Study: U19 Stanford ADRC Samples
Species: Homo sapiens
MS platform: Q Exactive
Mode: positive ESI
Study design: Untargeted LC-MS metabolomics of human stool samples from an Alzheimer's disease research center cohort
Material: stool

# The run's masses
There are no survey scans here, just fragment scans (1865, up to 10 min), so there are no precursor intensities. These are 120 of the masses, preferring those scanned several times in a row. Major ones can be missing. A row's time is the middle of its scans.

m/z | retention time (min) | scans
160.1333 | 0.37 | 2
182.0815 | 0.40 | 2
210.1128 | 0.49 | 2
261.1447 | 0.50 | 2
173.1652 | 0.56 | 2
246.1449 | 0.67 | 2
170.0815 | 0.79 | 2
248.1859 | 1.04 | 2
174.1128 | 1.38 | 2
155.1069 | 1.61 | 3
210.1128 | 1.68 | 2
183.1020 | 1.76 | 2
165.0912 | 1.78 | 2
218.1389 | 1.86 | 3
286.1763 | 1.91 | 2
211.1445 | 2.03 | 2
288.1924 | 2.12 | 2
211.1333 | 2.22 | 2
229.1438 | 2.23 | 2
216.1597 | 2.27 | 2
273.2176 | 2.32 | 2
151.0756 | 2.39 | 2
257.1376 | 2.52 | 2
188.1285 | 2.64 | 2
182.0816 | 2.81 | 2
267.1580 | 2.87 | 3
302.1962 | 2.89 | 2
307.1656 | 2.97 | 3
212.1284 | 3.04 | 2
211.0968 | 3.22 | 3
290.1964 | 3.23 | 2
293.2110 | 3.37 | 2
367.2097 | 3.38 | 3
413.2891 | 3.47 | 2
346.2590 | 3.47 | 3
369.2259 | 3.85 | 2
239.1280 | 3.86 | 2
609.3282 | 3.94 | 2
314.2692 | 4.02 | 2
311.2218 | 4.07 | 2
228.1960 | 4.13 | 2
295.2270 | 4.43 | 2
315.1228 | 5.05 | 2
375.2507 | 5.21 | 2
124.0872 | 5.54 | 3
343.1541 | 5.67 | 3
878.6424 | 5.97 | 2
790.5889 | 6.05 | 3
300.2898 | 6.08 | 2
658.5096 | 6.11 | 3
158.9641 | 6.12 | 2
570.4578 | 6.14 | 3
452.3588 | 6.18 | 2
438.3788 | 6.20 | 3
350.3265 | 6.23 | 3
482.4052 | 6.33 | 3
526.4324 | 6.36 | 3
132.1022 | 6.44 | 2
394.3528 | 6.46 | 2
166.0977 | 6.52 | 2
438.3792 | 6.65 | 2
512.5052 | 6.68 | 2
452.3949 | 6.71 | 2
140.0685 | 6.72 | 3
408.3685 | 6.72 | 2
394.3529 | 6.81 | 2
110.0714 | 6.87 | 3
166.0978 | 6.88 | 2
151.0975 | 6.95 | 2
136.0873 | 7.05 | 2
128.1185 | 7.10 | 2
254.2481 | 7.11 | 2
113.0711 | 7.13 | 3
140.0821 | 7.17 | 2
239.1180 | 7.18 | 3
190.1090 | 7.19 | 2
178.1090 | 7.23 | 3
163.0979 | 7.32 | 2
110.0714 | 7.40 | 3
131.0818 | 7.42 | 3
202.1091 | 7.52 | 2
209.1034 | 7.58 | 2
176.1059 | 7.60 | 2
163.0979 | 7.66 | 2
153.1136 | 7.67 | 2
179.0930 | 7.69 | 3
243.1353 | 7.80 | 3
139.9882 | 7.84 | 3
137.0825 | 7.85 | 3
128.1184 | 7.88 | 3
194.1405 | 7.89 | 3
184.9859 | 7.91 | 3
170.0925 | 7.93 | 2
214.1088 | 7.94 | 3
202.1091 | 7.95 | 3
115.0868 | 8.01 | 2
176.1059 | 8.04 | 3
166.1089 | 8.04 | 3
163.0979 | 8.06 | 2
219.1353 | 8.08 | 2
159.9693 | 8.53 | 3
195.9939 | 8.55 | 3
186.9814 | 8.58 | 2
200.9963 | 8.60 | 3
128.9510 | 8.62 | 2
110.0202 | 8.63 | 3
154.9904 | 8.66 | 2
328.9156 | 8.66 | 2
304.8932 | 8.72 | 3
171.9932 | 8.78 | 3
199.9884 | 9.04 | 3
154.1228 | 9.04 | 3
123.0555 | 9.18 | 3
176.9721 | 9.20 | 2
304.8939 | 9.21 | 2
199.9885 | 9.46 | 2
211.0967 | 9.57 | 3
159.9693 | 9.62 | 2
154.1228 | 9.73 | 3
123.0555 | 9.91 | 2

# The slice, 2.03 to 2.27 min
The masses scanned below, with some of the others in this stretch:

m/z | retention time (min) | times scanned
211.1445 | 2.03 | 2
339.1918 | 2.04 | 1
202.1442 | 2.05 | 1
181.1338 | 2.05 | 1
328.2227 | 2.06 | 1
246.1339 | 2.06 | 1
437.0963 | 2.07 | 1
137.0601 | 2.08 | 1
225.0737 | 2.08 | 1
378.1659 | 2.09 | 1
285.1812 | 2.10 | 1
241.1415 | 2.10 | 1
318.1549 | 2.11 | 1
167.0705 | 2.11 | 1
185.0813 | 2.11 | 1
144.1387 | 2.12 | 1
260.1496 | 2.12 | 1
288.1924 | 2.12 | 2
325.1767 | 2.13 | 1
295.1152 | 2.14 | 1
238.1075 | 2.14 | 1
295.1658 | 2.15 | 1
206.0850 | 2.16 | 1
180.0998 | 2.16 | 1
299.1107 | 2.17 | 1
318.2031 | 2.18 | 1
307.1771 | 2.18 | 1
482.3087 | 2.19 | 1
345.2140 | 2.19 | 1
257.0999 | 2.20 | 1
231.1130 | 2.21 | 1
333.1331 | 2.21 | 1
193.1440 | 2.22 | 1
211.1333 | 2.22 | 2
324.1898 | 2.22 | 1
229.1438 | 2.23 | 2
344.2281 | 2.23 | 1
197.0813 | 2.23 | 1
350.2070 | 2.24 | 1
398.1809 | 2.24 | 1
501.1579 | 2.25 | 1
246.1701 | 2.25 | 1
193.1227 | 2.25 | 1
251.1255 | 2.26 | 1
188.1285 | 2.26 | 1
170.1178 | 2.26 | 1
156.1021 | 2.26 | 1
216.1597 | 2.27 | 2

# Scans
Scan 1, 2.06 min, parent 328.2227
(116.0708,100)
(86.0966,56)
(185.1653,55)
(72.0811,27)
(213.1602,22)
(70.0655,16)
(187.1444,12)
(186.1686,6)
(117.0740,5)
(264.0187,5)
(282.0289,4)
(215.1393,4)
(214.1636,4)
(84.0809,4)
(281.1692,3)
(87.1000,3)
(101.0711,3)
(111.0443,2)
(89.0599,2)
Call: C16H30N3O4+; most likely C16H29N3O4 as [M+H]+. No structure assigned. (p = 0.98). Likely class: Carboxylic acids and derivatives.
Possible structures for C16H29N3O4 [M+H]+ (probability): Ile-Val-Pro, CCC(C)C(N)C(=O)NC(C(=O)N1CCCC1C(=O)O)C(C)C: 0.10 | Val-Ile-Pro, CCC(C)C(NC(=O)C(N)C(C)C)C(=O)N1CCCC1C(=O)O: 0.08 | Leu-Val-Pro, CC(C)CC(N)C(=O)NC(C(=O)N1CCCC1C(=O)O)C(C)C: 0.06 | Val-Leu-Pro, CC(C)CC(NC(=O)C(N)C(C)C)C(=O)N1CCCC1C(=O)O: 0.04 | something else: 0.72
Peaks: m/z 213.1602 C11H21N2O2+ (loss of C5H9NO2) | m/z 187.1444 C9H19N2O2+ (loss of C7H11NO2) | m/z 185.1653 C10H21N2O+ (loss of C6H9NO3) | m/z 116.0708 C5H10NO2+ | m/z 86.0966 C5H12N+ | m/z 72.0811 C4H10N+ | m/z 70.0655 C4H8N+

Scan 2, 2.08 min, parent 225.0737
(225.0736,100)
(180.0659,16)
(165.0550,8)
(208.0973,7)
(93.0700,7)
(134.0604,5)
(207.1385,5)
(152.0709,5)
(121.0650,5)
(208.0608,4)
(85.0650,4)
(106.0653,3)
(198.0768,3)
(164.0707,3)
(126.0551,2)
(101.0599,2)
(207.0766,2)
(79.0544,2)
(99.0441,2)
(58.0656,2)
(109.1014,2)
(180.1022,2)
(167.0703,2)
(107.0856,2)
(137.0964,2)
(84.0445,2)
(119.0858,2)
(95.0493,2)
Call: C9H14NaO5+; most likely C9H14O5 as [M+Na]+. No structure assigned.

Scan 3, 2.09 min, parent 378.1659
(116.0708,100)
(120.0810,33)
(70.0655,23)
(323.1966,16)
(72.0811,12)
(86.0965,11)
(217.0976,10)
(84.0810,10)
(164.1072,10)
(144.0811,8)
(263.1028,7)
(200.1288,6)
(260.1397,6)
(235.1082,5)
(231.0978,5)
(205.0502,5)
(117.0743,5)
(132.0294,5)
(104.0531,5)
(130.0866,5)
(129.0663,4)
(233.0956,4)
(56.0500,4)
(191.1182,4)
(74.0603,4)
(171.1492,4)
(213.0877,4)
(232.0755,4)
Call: Likely Phe-Asp-Pro, NC(Cc1ccccc1)C(=O)NC(CC(=O)O)C(=O)N1CCCC1C(=O)O or a close isomer (C18H23N3O6, [M+H]+). (p = 0.73).
Peaks: m/z 263.1028 C13H15N2O4+ (loss of C5H9NO2) | m/z 260.1397 C14H18N3O2+ (loss of C4H6O4) | m/z 235.1082 C12H15N2O3+ (loss of C6H9NO3) | m/z 231.0978 C9H15N2O5+ (loss of C9H9NO) | m/z 217.0976 C12H13N2O2+ (loss of C6H11NO4) | m/z 205.0502 C11H9O4+ (loss of C7H15N3O2) | m/z 200.1288 C10H18NO3+ (loss of C8H6N2O3) | m/z 164.1072 C10H14NO+ | m/z 144.0811 C10H10N+ | m/z 132.0294 C4H6NO4+ | m/z 130.0866 C6H12NO2+ | m/z 129.0663 C5H9N2O2+ | m/z 120.0810 C8H10N+ | m/z 116.0708 C5H10NO2+ | m/z 86.0965 C5H12N+ | m/z 84.0810 C5H10N+ | m/z 72.0811 C4H10N+ | m/z 70.0655 C4H8N+

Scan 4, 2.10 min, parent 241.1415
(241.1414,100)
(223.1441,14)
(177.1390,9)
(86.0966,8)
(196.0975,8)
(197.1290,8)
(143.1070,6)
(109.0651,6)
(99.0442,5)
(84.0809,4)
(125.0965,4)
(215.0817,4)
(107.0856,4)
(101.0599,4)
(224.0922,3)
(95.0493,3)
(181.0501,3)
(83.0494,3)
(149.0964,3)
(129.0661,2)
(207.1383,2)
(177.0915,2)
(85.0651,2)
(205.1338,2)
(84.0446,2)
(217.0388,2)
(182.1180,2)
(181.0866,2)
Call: By mass alone: 143.1070 C8H15O2+, 101.0599 C5H9O2+, 86.0966 C5H12N+, 85.0651 C5H9O+, 84.0809 C5H10N+. Often a marker: 86.0966 (leucine or isoleucine immonium), 84.0809 (lysine or pipecolate immonium); isomers are possible.

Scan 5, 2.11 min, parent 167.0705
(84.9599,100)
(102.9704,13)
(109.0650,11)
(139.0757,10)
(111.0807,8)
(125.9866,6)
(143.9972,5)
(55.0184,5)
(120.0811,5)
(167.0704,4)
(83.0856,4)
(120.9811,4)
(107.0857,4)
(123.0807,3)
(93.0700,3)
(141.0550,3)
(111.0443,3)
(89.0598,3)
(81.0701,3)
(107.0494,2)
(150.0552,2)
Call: The ion is C9H11O3+. Some main peaks are unassigned, so the spectrum may be mixed.

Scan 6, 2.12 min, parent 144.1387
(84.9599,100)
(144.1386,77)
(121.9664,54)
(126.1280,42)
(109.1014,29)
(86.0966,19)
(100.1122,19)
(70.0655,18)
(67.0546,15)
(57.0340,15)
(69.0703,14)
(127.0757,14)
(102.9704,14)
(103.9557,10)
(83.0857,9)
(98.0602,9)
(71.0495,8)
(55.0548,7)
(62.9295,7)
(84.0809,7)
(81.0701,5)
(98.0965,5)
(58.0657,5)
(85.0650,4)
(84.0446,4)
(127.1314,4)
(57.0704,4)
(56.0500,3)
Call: C8H18NO+; most likely C8H17NO as [M+H]+. No structure assigned.

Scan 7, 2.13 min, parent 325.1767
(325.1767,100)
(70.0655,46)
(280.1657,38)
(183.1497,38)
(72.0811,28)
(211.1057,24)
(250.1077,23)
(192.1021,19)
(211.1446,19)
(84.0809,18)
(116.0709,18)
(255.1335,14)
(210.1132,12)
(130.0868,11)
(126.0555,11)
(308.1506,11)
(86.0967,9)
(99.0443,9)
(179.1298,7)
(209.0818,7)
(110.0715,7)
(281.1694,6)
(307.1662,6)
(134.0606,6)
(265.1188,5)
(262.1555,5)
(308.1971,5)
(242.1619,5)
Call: Best ion formula, uncertain: C16H25N2O5+. This scan alone may not settle the call. (p = 0.77).
Peaks: m/z 325.1767 C16H25N2O5+ (precursor) | m/z 308.1506 C16H22NO5+ (loss of NH3) | m/z 307.1662 C16H23N2O4+ (loss of H2O) | m/z 265.1188 C13H17N2O4+ (loss of C3H8O) | m/z 255.1335 C12H19N2O4+ (loss of C4H6O) | m/z 250.1077 C13H16NO4+ (loss of C3H9NO) | m/z 211.1446 C11H19N2O2+ (loss of C5H6O3) | m/z 210.1132 C11H16NO3+ (loss of C5H9NO2) | m/z 209.0818 C11H13O4+ (loss of C5H12N2O) | m/z 192.1021 C11H14NO2+ (loss of C5H11NO3) | m/z 183.1497 C10H19N2O+ (loss of C6H6O4) | m/z 134.0606 C8H8NO+ (loss of C8H17NO4) | m/z 130.0868 C6H12NO2+ (loss of C10H13NO3) | m/z 126.0555 C6H8NO2+ (loss of C10H17NO3) | m/z 116.0709 C5H10NO2+ | m/z 99.0443 C5H7O2+ | m/z 86.0967 C5H12N+ | m/z 84.0809 C5H10N+ | m/z 72.0811 C4H10N+ | m/z 70.0655 C4H8N+

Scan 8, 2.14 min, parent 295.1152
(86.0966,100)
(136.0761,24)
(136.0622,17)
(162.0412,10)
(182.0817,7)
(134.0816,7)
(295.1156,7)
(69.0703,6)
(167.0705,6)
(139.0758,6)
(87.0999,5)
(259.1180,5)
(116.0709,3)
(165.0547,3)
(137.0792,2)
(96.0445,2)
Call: C11H15N6O4+; most likely C11H14N6O4 as [M+H]+. No structure assigned. (p = 0.75).
Peaks: m/z 295.1156 C11H15N6O4+ (precursor) | m/z 162.0412 C6H4N5O+ (loss of C5H11NO3) | m/z 136.0761 C8H10NO+ (loss of C3H5N5O3) | m/z 136.0622 C5H6N5+ (loss of C6H9NO4) | m/z 134.0816 C5H12NO3+ (loss of C6H3N5O) | m/z 86.0966 C5H12N+ | m/z 69.0703 C5H9+

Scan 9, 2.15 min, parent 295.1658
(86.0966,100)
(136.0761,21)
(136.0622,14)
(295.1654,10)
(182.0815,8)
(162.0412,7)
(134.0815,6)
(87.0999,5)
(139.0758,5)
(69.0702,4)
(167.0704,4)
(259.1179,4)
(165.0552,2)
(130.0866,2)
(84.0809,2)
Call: Likely H-Leu-Tyr-OH, CC(C)CC(N)C(=O)NC(Cc1ccc(O)cc1)C(=O)O or a close isomer (C15H22N2O4, [M+H]+). (p = 0.85).
Possible structures for C15H22N2O4 [M+H]+ (probability): H-Leu-Tyr-OH, CC(C)CC(N)C(=O)NC(Cc1ccc(O)cc1)C(=O)O: 0.31 | Ile-Tyr, CCC(C)C(N)C(=O)NC(Cc1ccc(O)cc1)C(=O)O: 0.11 | something else: 0.58
Peaks: m/z 295.1654 C15H23N2O4+ (precursor) | m/z 182.0815 C9H12NO3+ (loss of C6H11NO) | m/z 139.0758 C8H11O2+ (loss of C7H12N2O2) | m/z 136.0761 C8H10NO+ (loss of C7H13NO3) | m/z 134.0815 C5H12NO3+ (loss of C10H11NO) | m/z 86.0966 C5H12N+

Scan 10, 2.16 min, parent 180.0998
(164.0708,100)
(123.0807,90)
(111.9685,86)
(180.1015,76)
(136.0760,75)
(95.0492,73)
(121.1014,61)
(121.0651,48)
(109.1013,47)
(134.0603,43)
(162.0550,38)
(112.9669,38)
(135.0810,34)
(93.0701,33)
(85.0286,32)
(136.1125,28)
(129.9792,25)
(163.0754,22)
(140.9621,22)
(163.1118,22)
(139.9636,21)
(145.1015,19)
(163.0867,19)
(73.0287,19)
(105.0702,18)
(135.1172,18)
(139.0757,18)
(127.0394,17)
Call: By mass alone: 136.0760 C8H10NO+, 109.1013 C8H13+, 85.0286 C4H5O2+, 73.0287 C3H5O2+. Often a marker: 136.0760 (tyrosine immonium); isomers are possible.

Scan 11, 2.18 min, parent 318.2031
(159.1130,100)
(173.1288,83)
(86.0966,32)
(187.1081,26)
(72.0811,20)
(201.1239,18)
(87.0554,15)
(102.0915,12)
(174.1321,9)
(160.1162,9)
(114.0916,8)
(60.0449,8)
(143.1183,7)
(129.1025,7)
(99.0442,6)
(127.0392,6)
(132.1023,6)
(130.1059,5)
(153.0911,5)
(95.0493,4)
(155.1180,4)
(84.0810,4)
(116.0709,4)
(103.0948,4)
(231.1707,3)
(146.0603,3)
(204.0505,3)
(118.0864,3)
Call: C14H28N3O5+; most likely C14H27N3O5 as [M+H]+. No structure assigned. (p = 0.97).
Possible structures for C14H27N3O5 [M+H]+ (probability): Ser-Val-Ile, CCC(C)C(NC(=O)C(NC(=O)C(N)CO)C(C)C)C(=O)O: 0.20 | Ser-Val-Leu, CC(C)CC(NC(=O)C(NC(=O)C(N)CO)C(C)C)C(=O)O: 0.15 | Ser-Leu-Val, CC(C)CC(NC(=O)C(N)CO)C(=O)NC(C(=O)O)C(C)C: 0.07 | something else: 0.58
Peaks: m/z 201.1239 C9H17N2O3+ (loss of C5H11NO2) | m/z 187.1081 C8H15N2O3+ (loss of C6H13NO2) | m/z 173.1288 C8H17N2O2+ (loss of C6H11NO3) | m/z 159.1130 C7H15N2O2+ (loss of C7H13NO3) | m/z 153.0911 C9H13O2+ (loss of C5H15N3O3) | m/z 143.1183 C7H15N2O+ (loss of C7H13NO4) | m/z 132.1023 C6H14NO2+ (loss of C8H14N2O3) | m/z 129.1025 C6H13N2O+ (loss of C8H15NO4) | m/z 127.0392 C6H7O3+ (loss of C8H21N3O2) | m/z 114.0916 C6H12NO+ | m/z 102.0915 C5H12NO+ | m/z 99.0442 C5H7O2+ | m/z 95.0493 C6H7O+ | m/z 87.0554 C3H7N2O+ | m/z 86.0966 C5H12N+ | m/z 72.0811 C4H10N+ | m/z 60.0449 C2H6NO+

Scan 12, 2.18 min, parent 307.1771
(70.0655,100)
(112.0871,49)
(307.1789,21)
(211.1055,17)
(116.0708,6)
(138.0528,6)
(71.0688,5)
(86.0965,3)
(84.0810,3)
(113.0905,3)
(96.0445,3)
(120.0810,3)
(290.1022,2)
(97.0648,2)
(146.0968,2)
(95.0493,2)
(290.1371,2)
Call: By mass alone: 116.0708 C5H10NO2+, 112.0871 C5H10N3+, 70.0655 C4H8N+. Often a marker: 70.0655 (proline immonium); isomers are possible. Candidate ion formulas, none certain: C15H23N4O3+ 0.11.

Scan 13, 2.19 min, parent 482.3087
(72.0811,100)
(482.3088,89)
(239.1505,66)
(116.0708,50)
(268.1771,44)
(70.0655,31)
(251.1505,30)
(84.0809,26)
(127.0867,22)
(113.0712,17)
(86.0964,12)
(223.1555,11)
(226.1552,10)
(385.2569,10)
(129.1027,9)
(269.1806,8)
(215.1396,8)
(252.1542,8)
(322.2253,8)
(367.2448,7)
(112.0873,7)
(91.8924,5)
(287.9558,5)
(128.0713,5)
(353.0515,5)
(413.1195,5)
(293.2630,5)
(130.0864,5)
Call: Best ion formula, uncertain: C22H40N7O5+. (p = 0.54).
Peaks: m/z 482.3088 C22H40N7O5+ (precursor) | m/z 385.2569 C17H33N6O4+ (loss of C5H7NO) | m/z 367.2448 C17H31N6O3+ (loss of C5H9NO2) | m/z 322.2253 C16H28N5O2+ (loss of C6H12N2O3) | m/z 268.1771 C12H22N5O2+ | m/z 251.1505 C12H19N4O2+ | m/z 239.1505 C11H19N4O2+ | m/z 226.1552 C11H20N3O2+ | m/z 223.1555 C11H19N4O+ | m/z 215.1396 C10H19N2O3+ | m/z 130.0864 C6H12NO2+ | m/z 129.1027 C6H13N2O+ | m/z 128.0713 C6H10NO2+ | m/z 127.0867 C6H11N2O+ | m/z 116.0708 C5H10NO2+ | m/z 113.0712 C5H9N2O+ | m/z 112.0873 C5H10N3+ | m/z 86.0964 C5H12N+ | m/z 84.0809 C5H10N+ | m/z 72.0811 C4H10N+ | m/z 70.0655 C4H8N+

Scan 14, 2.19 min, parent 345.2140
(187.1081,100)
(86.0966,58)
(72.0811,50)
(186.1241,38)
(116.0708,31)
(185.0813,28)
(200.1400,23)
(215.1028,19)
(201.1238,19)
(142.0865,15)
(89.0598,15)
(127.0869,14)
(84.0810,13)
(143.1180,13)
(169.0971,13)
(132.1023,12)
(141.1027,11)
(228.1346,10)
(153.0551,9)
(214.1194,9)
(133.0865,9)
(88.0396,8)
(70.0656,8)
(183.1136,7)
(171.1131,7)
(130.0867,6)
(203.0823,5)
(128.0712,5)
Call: C15H29N4O5+; most likely C15H28N4O5 as [M+H]+. No structure assigned. (p = 0.91).
Possible structures for C15H28N4O5 [M+H]+ (probability): Val-Asn-Ile, CCC(C)C(NC(=O)C(CC(N)=O)NC(=O)C(N)C(C)C)C(=O)O: 0.19 | Val-Asn-Leu, CC(C)CC(NC(=O)C(CC(N)=O)NC(=O)C(N)C(C)C)C(=O)O: 0.05 | something else: 0.76
Peaks: m/z 228.1346 C10H18N3O3+ (loss of C5H11NO2) | m/z 215.1028 C9H15N2O4+ (loss of C6H14N2O) | m/z 214.1194 C9H16N3O3+ (loss of C6H13NO2) | m/z 201.1238 C9H17N2O3+ (loss of C6H12N2O2) | m/z 200.1400 C9H18N3O2+ (loss of C6H11NO3) | m/z 187.1081 C8H15N2O3+ (loss of C7H14N2O2) | m/z 186.1241 C8H16N3O2+ (loss of C7H13NO3) | m/z 185.0813 C9H13O4+ (loss of C6H16N4O) | m/z 183.1136 C9H15N2O2+ (loss of C6H14N2O3) | m/z 171.1131 C8H15N2O2+ (loss of C7H14N2O3) | m/z 169.0971 C8H13N2O2+ (loss of C7H16N2O3) | m/z 153.0551 C8H9O3+ (loss of C7H20N4O2) | m/z 143.1180 C7H15N2O+ | m/z 142.0865 C7H12NO2+ | m/z 141.1027 C7H13N2O+ | m/z 133.0865 C6H13O3+ | m/z 132.1023 C6H14NO2+ | m/z 130.0867 C6H12NO2+ | m/z 128.0712 C6H10NO2+ | m/z 127.0869 C6H11N2O+ | m/z 116.0708 C5H10NO2+ | m/z 89.0598 C4H9O2+ | m/z 88.0396 C3H6NO2+ | m/z 86.0966 C5H12N+ | m/z 84.0810 C5H10N+ | m/z 72.0811 C4H10N+ | m/z 70.0656 C4H8N+

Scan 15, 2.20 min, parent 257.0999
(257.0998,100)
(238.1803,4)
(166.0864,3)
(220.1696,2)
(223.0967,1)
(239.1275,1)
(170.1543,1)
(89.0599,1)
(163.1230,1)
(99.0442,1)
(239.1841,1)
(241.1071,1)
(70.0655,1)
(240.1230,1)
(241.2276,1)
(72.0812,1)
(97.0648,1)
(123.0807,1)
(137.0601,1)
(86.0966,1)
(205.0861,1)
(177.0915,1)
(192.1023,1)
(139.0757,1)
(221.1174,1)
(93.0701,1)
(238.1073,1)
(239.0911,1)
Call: By mass alone: 99.0442 C5H7O2+, 97.0648 C6H9O+, 93.0701 C7H9+, 89.0599 C4H9O2+, 86.0966 C5H12N+, 72.0812 C4H10N+, 70.0655 C4H8N+. Often a marker: 89.0599 (polyethylene glycol unit), 86.0966 (leucine or isoleucine immonium), 70.0655 (proline immonium); isomers are possible.

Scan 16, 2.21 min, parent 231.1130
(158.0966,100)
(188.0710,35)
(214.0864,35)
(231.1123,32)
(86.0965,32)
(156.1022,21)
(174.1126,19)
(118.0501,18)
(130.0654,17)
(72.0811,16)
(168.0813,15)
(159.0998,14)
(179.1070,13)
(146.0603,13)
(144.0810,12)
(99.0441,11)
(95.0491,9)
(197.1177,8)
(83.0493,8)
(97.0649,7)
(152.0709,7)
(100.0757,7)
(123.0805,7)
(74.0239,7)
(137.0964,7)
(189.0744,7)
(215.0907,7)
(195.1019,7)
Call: Likely Tetrahydroharman-3-carboxylic acid, CC1NC(C(=O)O)Cc2c1[nH]c1ccccc21 (C13H14N2O2, [M+H]+). (p = 0.75).
Possible structures for C13H14N2O2 [M+H]+ (probability): Tetrahydroharman-3-carboxylic acid, CC1NC(C(=O)O)Cc2c1[nH]c1ccccc21: 0.75 | CC1c2c([nH]c3ccccc23)CNC1C(=O)O: 0.06 | something else: 0.19
Peaks: m/z 231.1123 C13H15N2O2+ (precursor) | m/z 214.0864 C13H12NO2+ (loss of NH3) | m/z 188.0710 C11H10NO2+ (loss of C2H5N) | m/z 168.0813 C12H10N+ (loss of CH5NO2) | m/z 158.0966 C11H12N+ (loss of C2H3NO2) | m/z 152.0709 C8H10NO2+ (loss of C5H5N) | m/z 146.0603 C9H8NO+ (loss of C4H7NO) | m/z 144.0810 C10H10N+ (loss of C3H5NO2) | m/z 137.0964 C9H13O+ (loss of C4H2N2O) | m/z 130.0654 C9H8N+ indolylmethyl (quinolinium) | m/z 123.0805 C8H11O+ (loss of C5H4N2O) | m/z 100.0757 C5H10NO+ (loss of C8H5NO) | m/z 99.0441 C5H7O2+ (loss of C8H8N2) | m/z 97.0649 C6H9O+ (loss of C7H6N2O) | m/z 95.0491 C6H7O+ (loss of C7H8N2O) | m/z 83.0493 C5H7O+ (loss of C8H8N2O) | m/z 74.0239 C2H4NO2+ (loss of C11H11N) | m/z 72.0811 C4H10N+ (loss of C9H5NO2)

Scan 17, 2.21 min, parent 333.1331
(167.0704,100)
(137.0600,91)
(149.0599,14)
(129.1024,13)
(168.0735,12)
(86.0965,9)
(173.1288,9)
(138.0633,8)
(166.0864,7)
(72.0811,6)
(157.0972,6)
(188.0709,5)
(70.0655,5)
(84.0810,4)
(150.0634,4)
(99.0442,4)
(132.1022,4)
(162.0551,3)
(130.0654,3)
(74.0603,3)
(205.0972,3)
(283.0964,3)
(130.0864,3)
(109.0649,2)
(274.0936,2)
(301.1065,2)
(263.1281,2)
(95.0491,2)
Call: The ion at 167.0704 would be the monomer if this is a proton-bound dimer. By mass alone: 173.1288 C8H17N2O2+, 157.0972 C7H13N2O2+, 129.1024 C6H13N2O+, 86.0965 C5H12N+, 72.0811 C4H10N+.

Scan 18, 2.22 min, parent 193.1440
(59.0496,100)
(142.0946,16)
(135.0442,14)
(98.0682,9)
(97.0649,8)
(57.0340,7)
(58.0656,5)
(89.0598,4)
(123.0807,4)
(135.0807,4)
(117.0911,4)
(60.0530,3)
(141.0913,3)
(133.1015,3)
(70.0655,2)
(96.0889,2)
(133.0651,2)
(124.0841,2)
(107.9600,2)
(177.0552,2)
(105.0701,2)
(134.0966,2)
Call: C9H21O4+; most likely C9H20O4 as [M+H]+. No structure assigned. (p = 0.81).
Peaks: m/z 97.0649 C6H9O+ | m/z 89.0598 C4H9O2+ (loss of C5H12O2) | m/z 59.0496 C3H7O+ (loss of C6H14O3) | m/z 57.0340 C3H5O+

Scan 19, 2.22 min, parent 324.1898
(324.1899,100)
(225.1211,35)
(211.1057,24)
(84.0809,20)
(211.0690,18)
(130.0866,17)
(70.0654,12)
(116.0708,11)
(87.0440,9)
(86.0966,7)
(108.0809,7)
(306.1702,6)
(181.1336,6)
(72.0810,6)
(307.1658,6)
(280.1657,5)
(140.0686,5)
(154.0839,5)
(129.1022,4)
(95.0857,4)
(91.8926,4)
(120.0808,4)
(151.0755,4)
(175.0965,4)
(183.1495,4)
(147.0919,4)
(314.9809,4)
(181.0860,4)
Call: Best ion formula, uncertain: C14H27N3NaO4+. (p = 0.63).
Possible structures for C14H27N3O4 [M+Na]+ (probability): Ala-Ile-Val, CCC(C)C(NC(=O)C(C)N)C(=O)NC(C(=O)O)C(C)C: 0.06 | Leu-Val-Ala, CC(C)CC(N)C(=O)NC(C(=O)NC(C)C(=O)O)C(C)C: 0.06 | Ile-Leu-Gly, CCC(C)C(N)C(=O)NC(CC(C)C)C(=O)NCC(=O)O: 0.04 | CCC(C)C(NC(=O)C(CCN)NC(=O)C(C)C)C(=O)O (in silico): 0.03 | something else: 0.81
Peaks: m/z 324.1899 C14H27N3NaO4+ (precursor) | m/z 225.1211 C9H18N2NaO3+ (loss of C5H9NO) | m/z 211.1057 C8H16N2NaO3+ (loss of C6H11NO) | m/z 211.0690 C7H12N2NaO4+ (loss of C7H15N) | m/z 183.1495 C10H19N2O+ (loss of C4H8NNaO3) | m/z 181.1336 C10H17N2O+ (loss of C4H10NNaO3) | m/z 181.0860 C10H13O3+ | m/z 175.0965 C8H15O4+ (loss of C6H12N3Na) | m/z 154.0839 C6H13NNaO2+ (loss of C8H14N2O2) | m/z 151.0755 C9H11O2+ | m/z 147.0919 C9H11N2+ | m/z 140.0686 C5H11NNaO2+ (loss of C9H16N2O2) | m/z 130.0866 C6H12NO2+ (loss of C8H15N2NaO2) | m/z 129.1022 C6H13N2O+ (loss of C8H14NNaO3) | m/z 120.0808 C8H10N+ | m/z 116.0708 C5H10NO2+ | m/z 108.0809 C7H10N+ | m/z 95.0857 C7H11+ | m/z 87.0440 C4H7O2+ | m/z 86.0966 C5H12N+ | m/z 84.0809 C5H10N+ | m/z 72.0810 C4H10N+ | m/z 70.0654 C4H8N+

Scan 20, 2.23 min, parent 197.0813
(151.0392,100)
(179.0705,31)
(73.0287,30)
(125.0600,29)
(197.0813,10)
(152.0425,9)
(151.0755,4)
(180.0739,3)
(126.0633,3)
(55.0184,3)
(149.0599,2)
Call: [M+H]+ of C10H12O4; best candidate, uncertain: beta-Hydroxypropiovanillone, COc1cc(C(=O)CCO)ccc1O. (p = 0.57). Likely class: Organooxygen compounds.
Possible structures for C10H12O4 [M+H]+ (probability): beta-Hydroxypropiovanillone, COc1cc(C(=O)CCO)ccc1O: 0.57 | 3-hydroxy-1-(3-hydroxy-4-methoxyphenyl)propan-1-one, COc1ccc(C(=O)CCO)cc1O: 0.03 | something else: 0.40
Peaks: m/z 197.0813 C10H13O4+ (precursor) | m/z 179.0705 C10H11O3+ (loss of H2O) | m/z 151.0392 C8H7O3+ (loss of C2H6O) | m/z 125.0600 C7H9O2+ (loss of C3H4O2) | m/z 73.0287 C3H5O2+ (loss of C7H8O2)

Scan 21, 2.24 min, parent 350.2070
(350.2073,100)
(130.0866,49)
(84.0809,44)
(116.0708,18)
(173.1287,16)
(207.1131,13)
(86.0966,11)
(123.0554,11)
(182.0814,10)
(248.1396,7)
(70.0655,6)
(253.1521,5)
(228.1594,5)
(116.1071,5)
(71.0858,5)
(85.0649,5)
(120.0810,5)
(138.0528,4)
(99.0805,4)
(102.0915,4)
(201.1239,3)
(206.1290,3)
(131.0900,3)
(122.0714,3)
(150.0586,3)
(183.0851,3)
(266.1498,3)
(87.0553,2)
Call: By mass alone: 173.1287 C8H17N2O2+, 130.0866 C6H12NO2+, 123.0554 C6H7N2O+, 122.0714 C6H8N3+, 120.0810 C8H10N+, 116.1071 C6H14NO+, 116.0708 C5H10NO2+, 102.0915 C5H12NO+, 99.0805 C6H11O+, 86.0966 C5H12N+, 85.0649 C5H9O+, 84.0809 C5H10N+, 71.0858 C5H11+, 70.0655 C4H8N+. Often a marker: 86.0966 (leucine or isoleucine immonium), 84.0809 (lysine or pipecolate immonium); isomers are possible. Candidate ion formulas, none certain: C18H28N3O4+ 0.27.

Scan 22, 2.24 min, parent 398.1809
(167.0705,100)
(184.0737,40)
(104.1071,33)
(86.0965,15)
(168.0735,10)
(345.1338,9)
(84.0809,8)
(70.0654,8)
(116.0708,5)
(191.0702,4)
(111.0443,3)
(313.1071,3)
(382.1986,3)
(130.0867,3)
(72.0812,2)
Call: By mass alone: 104.1071 C5H14NO+, 86.0965 C5H12N+, 84.0809 C5H10N+, 70.0654 C4H8N+. Often a marker: 104.1071 (choline); isomers are possible.

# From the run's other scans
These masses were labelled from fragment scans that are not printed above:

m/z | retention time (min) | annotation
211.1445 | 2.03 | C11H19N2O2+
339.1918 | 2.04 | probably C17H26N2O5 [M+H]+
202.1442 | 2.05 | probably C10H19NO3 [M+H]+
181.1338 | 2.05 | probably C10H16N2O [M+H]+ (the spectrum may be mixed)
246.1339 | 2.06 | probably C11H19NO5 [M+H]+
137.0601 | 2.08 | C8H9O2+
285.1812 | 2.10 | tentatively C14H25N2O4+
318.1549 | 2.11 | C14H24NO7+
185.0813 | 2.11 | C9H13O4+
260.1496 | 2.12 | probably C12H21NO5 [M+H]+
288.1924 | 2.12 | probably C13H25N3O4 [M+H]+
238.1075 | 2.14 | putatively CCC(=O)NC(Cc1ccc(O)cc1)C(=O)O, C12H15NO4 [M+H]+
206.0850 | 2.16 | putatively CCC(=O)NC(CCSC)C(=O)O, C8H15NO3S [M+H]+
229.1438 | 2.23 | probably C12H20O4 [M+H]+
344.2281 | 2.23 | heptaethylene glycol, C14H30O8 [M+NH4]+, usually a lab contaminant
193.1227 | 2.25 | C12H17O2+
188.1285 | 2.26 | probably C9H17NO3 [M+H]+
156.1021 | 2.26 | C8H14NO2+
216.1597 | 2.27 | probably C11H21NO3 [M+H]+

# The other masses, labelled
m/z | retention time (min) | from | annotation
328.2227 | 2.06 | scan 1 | probably C16H29N3O4 [M+H]+
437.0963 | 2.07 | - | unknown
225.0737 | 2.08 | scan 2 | probably C9H14O5 [M+Na]+
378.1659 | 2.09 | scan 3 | likely Phe-Asp-Pro or an isomer, C18H23N3O6 [M+H]+
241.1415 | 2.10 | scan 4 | unknown
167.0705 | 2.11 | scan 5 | probably C9H11O3+ (the spectrum may be mixed)
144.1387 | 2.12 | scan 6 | probably C8H17NO [M+H]+
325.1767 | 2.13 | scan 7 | tentatively C16H25N2O5+
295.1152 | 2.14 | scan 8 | probably C11H14N6O4 [M+H]+
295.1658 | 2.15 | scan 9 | likely H-Leu-Tyr-OH or an isomer, C15H22N2O4 [M+H]+
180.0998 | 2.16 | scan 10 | unknown
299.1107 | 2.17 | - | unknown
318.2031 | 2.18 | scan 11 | probably C14H27N3O5 [M+H]+
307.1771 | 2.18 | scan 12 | unknown
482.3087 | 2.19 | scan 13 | tentatively C22H40N7O5+
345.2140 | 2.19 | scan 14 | probably C15H28N4O5 [M+H]+
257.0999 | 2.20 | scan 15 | unknown
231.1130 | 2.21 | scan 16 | likely Tetrahydroharman-3-carboxylic acid, C13H14N2O2 [M+H]+
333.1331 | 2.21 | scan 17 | unknown
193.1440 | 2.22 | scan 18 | probably C9H20O4 [M+H]+
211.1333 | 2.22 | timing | probably [M+H-H2O]+ of the molecule that gives 229.1438 (C12H20O4)
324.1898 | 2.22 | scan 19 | tentatively C14H27N3NaO4+
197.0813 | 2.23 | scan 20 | tentatively beta-Hydroxypropiovanillone, C10H12O4 [M+H]+
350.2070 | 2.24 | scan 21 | unknown
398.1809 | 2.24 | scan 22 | unknown
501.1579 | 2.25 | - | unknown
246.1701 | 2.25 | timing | probably [M+NH4]+ of the molecule that gives 229.1438 (C12H20O4)
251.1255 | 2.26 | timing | probably [M+Na]+ of the molecule that gives 229.1438 (C12H20O4)
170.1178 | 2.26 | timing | probably [M+H-H2O]+ of the molecule that gives 188.1285 (C9H17NO3)

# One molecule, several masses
- At 2.23 min, 4 masses probably come from one molecule, C12H20O4: 229.1438 [M+H]+, 251.1255 [M+Na]+, 246.1701 [M+NH4]+ and 211.1333 [M+H-H2O]+.
- At 2.26 min, 2 masses probably come from one molecule, C9H17NO3: 188.1285 [M+H]+ and 170.1178 [M+H-H2O]+.